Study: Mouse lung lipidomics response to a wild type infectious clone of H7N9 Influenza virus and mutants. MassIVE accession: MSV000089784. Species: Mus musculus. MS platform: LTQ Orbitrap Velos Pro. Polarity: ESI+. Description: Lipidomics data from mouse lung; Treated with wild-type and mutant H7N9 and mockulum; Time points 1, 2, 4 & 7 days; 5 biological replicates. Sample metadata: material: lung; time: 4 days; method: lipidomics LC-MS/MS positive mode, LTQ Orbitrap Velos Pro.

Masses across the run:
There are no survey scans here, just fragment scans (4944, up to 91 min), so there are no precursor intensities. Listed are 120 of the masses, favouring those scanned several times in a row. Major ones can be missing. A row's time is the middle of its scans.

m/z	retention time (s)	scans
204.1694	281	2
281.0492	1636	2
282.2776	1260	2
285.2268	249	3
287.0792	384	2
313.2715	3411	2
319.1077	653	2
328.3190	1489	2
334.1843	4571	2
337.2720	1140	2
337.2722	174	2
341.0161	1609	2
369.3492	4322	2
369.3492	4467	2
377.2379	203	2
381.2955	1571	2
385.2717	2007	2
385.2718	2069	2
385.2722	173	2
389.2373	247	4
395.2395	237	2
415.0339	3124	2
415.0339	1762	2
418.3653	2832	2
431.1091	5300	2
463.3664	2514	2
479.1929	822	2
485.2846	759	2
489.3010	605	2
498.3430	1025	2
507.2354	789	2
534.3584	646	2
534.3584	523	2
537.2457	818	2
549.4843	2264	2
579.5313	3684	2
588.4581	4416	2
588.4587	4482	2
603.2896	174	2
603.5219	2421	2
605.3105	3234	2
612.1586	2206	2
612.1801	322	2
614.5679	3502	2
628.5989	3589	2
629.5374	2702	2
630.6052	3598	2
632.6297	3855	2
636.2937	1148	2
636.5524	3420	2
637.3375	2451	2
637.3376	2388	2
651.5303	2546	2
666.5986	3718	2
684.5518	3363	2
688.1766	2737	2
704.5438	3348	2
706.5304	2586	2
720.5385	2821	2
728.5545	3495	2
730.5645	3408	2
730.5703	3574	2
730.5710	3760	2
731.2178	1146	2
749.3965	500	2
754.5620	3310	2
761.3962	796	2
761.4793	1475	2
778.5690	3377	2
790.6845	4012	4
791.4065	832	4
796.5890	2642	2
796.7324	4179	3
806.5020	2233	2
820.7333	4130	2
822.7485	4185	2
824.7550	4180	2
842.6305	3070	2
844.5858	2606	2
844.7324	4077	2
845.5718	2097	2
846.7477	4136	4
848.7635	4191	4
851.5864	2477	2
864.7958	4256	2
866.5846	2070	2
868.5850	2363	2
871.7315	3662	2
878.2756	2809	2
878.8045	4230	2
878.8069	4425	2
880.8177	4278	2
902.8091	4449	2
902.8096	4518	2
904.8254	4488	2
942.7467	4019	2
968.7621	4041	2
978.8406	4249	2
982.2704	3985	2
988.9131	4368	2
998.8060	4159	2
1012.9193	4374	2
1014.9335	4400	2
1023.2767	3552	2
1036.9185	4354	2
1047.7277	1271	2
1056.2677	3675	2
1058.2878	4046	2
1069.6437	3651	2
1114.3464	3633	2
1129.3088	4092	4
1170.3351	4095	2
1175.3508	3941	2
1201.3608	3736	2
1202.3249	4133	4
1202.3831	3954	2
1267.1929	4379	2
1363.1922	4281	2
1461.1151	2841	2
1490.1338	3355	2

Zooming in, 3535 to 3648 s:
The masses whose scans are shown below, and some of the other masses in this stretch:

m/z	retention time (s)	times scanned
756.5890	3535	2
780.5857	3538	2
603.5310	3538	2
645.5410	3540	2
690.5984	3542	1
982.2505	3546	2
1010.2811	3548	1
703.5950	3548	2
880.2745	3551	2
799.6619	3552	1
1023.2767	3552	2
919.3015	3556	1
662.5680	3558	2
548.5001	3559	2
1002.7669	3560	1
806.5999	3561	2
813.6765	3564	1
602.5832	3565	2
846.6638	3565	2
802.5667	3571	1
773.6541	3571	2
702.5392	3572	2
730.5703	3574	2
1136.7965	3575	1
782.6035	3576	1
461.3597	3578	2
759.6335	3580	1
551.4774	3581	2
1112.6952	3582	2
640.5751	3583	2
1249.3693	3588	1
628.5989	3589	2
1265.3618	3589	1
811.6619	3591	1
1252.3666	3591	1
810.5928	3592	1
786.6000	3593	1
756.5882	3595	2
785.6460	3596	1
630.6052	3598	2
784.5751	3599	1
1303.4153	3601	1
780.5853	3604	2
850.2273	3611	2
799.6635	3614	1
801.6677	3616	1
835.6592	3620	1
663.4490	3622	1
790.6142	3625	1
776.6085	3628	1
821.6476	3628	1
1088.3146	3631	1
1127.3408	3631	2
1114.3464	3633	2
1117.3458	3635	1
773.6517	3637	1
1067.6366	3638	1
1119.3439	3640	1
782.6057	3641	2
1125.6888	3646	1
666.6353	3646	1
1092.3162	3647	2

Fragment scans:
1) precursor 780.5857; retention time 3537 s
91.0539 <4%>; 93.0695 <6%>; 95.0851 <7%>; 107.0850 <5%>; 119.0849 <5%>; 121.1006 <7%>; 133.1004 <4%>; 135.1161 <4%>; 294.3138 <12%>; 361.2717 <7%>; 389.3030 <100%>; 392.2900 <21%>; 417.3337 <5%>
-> Composition C45H83NO7P+; not identified further. Estimated probability 1.00. Likely class: Glycerophospholipids.

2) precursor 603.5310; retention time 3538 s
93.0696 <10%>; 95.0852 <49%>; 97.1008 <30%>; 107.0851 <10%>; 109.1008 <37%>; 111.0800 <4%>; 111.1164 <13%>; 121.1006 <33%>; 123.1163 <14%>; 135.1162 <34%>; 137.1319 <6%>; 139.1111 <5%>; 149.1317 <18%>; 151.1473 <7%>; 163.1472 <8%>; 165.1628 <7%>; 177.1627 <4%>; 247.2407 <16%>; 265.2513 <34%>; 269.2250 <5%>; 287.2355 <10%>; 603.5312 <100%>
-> Ion C39H71O4+, likely [M+H-H2O]+ of C39H72O5; structure open. Estimated probability 0.96.

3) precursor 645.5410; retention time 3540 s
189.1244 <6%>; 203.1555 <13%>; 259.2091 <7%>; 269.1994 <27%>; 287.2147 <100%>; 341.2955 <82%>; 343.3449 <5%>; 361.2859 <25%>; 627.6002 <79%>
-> Ion formula probably C41H73O5+. This scan alone may not settle the call. Some main peaks are unassigned, so the spectrum may be mixed.

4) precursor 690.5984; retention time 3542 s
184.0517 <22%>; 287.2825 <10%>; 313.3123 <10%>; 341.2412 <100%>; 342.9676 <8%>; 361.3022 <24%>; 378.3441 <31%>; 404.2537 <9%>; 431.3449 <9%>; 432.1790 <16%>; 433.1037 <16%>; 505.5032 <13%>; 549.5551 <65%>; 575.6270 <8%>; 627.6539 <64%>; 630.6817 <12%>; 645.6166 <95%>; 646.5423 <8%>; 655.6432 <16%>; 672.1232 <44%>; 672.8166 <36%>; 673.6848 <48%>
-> Composition C43H80NO5+; not identified further. This scan alone may not settle the call. Some main peaks are unassigned, so the spectrum may be mixed.

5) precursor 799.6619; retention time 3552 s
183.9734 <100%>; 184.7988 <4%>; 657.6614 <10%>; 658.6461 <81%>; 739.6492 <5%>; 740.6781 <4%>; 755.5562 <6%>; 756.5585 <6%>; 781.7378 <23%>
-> Mass differences fit C2H8NO4P to 658.6461. Composition C46H92N2O6P+; not identified further. This scan alone may not settle the call.

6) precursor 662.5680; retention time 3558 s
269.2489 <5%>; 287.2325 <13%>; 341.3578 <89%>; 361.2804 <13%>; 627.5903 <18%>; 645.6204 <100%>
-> Composition C41H76NO5+; not identified further. This scan alone may not settle the call. Some main peaks are unassigned, so the spectrum may be mixed.

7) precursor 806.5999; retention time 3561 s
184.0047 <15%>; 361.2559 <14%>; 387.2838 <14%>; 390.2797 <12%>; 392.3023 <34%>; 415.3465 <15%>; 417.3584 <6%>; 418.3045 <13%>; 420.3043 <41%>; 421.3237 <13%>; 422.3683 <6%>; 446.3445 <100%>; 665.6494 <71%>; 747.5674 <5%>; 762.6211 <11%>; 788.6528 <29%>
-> Ion formula probably C47H85NO7P+.

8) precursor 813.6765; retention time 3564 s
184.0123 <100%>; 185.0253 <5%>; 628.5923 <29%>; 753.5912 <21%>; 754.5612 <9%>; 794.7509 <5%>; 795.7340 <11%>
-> Ion formula probably C47H94N2O6P+. This scan alone may not settle the call. Estimated probability 0.63.

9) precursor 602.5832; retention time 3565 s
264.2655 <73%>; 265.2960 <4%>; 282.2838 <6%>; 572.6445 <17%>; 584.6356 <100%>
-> Lipid: Cer 18:1;O2/22:1 (C40H77NO3, [M+H-H2O]+).

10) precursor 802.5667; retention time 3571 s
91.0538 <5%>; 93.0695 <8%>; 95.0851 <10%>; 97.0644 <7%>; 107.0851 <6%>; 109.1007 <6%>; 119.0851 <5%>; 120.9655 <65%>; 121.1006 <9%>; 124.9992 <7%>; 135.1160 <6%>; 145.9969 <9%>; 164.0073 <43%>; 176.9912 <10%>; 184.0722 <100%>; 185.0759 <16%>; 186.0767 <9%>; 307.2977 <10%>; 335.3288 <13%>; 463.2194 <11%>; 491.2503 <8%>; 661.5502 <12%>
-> Mass differences fit C2H8NO4P to 661.5502. Assigned product ions: 463.2194 C23H37NaO6P+, 335.3288 C23H43O+, 307.2977 C21H39O+, 176.9912 C3H7NaO5P+, 164.0073 C2H8NNaO4P+, 95.0851 C7H11+. Ion formula probably C45H82NNaO7P+. Estimated probability 0.88. Likely class: Glycerophospholipids.

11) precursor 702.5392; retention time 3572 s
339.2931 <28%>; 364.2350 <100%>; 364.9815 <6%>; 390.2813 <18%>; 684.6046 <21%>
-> Ion formula probably C39H77NO7P+. Estimated probability 0.90. Likely class: Glycerophospholipids.

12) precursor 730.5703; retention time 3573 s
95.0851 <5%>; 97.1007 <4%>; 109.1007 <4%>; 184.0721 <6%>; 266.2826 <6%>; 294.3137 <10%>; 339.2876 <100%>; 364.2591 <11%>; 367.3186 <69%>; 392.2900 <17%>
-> Assigned ions: 392.2900 C20H43NO4P+, 367.3186 C23H43O3+, 364.2591 C18H39NO4P+, 339.2876 C21H39O3+, 294.3137 C20H40N+, 184.0721 C5H15NO4P+. Composition C41H81NO7P+; not identified further. Estimated probability 0.99. Likely class: Glycerophospholipids.

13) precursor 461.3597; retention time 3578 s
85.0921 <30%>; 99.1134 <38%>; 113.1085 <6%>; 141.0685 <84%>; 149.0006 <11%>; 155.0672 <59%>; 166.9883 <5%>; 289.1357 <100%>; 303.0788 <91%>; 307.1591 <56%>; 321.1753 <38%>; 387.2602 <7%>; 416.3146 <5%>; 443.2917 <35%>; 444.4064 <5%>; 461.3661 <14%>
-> Composition C29H49O4+; not identified further. This scan alone may not settle the call. Some main peaks are unassigned, so the spectrum may be mixed.

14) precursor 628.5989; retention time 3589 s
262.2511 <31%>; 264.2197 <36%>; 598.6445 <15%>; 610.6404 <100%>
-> Composition C42H78NO2+; not identified further. This scan alone may not settle the call. Some main peaks are unassigned, so the spectrum may be mixed.

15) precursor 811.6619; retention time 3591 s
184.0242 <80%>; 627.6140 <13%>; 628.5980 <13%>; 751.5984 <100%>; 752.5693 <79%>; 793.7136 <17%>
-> Likely the lipid SM 42:3;O2 (C47H91N2O6P, [M+H]+). Another ion of the same compound would help confirm this. Estimated probability 0.75.

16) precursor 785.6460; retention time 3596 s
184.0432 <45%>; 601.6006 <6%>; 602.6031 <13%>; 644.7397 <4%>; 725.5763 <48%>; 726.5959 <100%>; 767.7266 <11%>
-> Ion formula probably C45H90N2O6P+.

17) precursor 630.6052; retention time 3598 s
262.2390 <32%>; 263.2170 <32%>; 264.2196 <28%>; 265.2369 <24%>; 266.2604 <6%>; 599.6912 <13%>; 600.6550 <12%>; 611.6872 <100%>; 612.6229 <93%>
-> Ion formula probably C42H78NO2+. What was isolated is the M+2 isotope of that ion.

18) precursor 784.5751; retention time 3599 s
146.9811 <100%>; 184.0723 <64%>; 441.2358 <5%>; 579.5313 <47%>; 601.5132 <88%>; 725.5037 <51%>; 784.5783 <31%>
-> Mass differences fit C3H9N to 725.5037. Assigned ions: 601.5132 C37H70NaO4+, 146.9811 C2H5NaO4P+. Ion formula probably C42H84NNaO8P+. Estimated probability 0.63. Likely class: Glycerophospholipids.

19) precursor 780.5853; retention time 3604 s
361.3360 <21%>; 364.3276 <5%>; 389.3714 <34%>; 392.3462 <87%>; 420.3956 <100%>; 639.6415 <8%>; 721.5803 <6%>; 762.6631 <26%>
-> Composition C45H83NO7P+; not identified further. This scan alone may not settle the call.

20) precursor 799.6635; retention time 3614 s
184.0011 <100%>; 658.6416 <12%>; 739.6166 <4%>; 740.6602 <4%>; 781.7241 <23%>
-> Ion formula probably C46H92N2O6P+. This scan alone may not settle the call.

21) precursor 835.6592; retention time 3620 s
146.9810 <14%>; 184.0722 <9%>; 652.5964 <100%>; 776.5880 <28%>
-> Assigned ions: 776.5880 C44H84NNaO6P+, 652.5964 C42H79NNaO2+. Ion C47H93N2NaO6P+, likely [M+Na]+ of C47H93N2O6P; structure open. Estimated probability 0.96.

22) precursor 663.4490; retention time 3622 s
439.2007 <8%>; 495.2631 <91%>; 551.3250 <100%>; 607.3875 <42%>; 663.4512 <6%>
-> Mass differences fit C4H8 to 607.3875. [M+H]+ of C42H63O4P, probably Tris(2,4-di-tert-butylphenyl)phosphate, CC(C)(C)c1ccc(OP(=O)(Oc2ccc(C(C)(C)C)cc2C(C)(C)C)Oc2ccc(C(C)(C)C)cc2C(C)(C)C)c(C(C)(C)C)c1. Estimated probability 0.80. Likely class: Organic phosphoric acids and derivatives.
Candidates for C42H63O4P [M+H]+, with the chance of each: Tris(2,4-di-tert-butylphenyl)phosphate, CC(C)(C)c1ccc(OP(=O)(Oc2ccc(C(C)(C)C)cc2C(C)(C)C)Oc2ccc(C(C)(C)C)cc2C(C)(C)C)c(C(C)(C)C)c1: 80%; tris(3,5-ditert-butylphenyl) phosphate, CC(C)(C)c1cc(OP(=O)(Oc2cc(C(C)(C)C)cc(C(C)(C)C)c2)Oc2cc(C(C)(C)C)cc(C(C)(C)C)c2)cc(C(C)(C)C)c1: 4%; none of these: 16%

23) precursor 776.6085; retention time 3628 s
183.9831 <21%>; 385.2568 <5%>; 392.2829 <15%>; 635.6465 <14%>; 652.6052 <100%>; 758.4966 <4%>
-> Ion formula probably C43H87NO8P+. This scan alone may not settle the call.

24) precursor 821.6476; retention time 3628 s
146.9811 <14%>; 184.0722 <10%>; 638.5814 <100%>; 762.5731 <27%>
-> Ion C46H91N2NaO6P+, likely [M+Na]+ of C46H91N2O6P; structure open. Estimated probability 0.99. Likely class: Sphingolipids.

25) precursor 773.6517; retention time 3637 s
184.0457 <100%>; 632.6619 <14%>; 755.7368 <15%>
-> Ion formula probably C44H90N2O6P+. This scan alone may not settle the call. Some main peaks are unassigned, so the spectrum may be mixed.

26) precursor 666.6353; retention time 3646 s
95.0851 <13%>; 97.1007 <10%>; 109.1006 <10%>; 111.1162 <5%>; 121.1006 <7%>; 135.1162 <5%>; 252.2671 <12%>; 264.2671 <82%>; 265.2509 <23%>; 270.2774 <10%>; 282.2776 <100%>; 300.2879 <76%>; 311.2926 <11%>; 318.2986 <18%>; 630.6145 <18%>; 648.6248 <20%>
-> Fragment formulas: 300.2879 C18H38NO2+, 282.2776 C18H36NO+, 264.2671 C18H34N+. Ion C42H84NO4+, likely [M+H]+ of C42H83NO4; structure open. Estimated probability 0.92. Likely class: Organooxygen compounds.

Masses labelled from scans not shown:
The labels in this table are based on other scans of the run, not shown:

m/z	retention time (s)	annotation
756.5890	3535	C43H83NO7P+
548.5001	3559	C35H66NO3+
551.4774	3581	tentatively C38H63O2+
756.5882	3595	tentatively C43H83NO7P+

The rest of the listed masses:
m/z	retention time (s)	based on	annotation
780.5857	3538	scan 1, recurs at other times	C45H83NO7P+ (perhaps background, or a peak's tail)
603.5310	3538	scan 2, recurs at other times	probably C39H72O5 [M+H-H2O]+ (perhaps background, or a peak's tail)
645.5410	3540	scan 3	tentatively C41H73O5+ (the spectrum may be mixed)
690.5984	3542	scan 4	probably C43H80NO5+ (the spectrum may be mixed)
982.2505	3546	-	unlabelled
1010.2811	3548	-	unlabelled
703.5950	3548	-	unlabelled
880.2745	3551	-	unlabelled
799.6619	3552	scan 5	probably C46H92N2O6P+
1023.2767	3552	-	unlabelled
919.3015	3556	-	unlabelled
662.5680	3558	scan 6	probably C41H76NO5+ (the spectrum may be mixed)
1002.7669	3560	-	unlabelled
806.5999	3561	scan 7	tentatively C47H85NO7P+
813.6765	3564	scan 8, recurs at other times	tentatively C47H94N2O6P+ (perhaps background, or a peak's tail)
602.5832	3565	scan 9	Cer 18:1;O2/22:1, C40H77NO3 [M+H-H2O]+
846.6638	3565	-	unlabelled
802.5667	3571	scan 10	tentatively C45H82NNaO7P+
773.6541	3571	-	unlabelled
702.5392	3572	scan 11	tentatively C39H77NO7P+
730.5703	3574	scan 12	C41H81NO7P+
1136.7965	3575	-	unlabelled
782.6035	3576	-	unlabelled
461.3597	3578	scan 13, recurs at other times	probably C29H49O4+ (the spectrum may be mixed) (perhaps background, or a peak's tail)
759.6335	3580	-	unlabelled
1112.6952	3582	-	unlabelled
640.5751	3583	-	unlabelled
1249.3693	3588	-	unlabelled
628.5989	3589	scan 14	probably C42H78NO2+ (the spectrum may be mixed)
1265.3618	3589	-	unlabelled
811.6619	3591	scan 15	likely SM 42:3;O2, C47H91N2O6P [M+H]+
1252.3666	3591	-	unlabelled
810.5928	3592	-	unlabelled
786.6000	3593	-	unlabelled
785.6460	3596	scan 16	tentatively C45H90N2O6P+
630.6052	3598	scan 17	perhaps an isotope peak of C42H78NO2+
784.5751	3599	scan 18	tentatively C42H84NNaO8P+
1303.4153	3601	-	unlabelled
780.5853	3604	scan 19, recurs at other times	probably C45H83NO7P+ (perhaps background, or a peak's tail)
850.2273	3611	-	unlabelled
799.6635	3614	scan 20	tentatively C46H92N2O6P+
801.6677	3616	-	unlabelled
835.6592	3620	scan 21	probably C47H93N2O6P [M+Na]+
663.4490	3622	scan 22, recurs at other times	likely Tris(2,4-di-tert-butylphenyl)phosphate, C42H63O4P [M+H]+, usually a lab contaminant (perhaps background, or a peak's tail)
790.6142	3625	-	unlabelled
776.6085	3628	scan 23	tentatively C43H87NO8P+
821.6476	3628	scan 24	probably C46H91N2O6P [M+Na]+
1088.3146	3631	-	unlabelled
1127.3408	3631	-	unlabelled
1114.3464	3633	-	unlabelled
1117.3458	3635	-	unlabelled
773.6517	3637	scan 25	tentatively C44H90N2O6P+ (the spectrum may be mixed)
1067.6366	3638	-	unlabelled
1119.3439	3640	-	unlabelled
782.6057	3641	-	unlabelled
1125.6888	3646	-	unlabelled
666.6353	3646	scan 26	probably C42H83NO4 [M+H]+
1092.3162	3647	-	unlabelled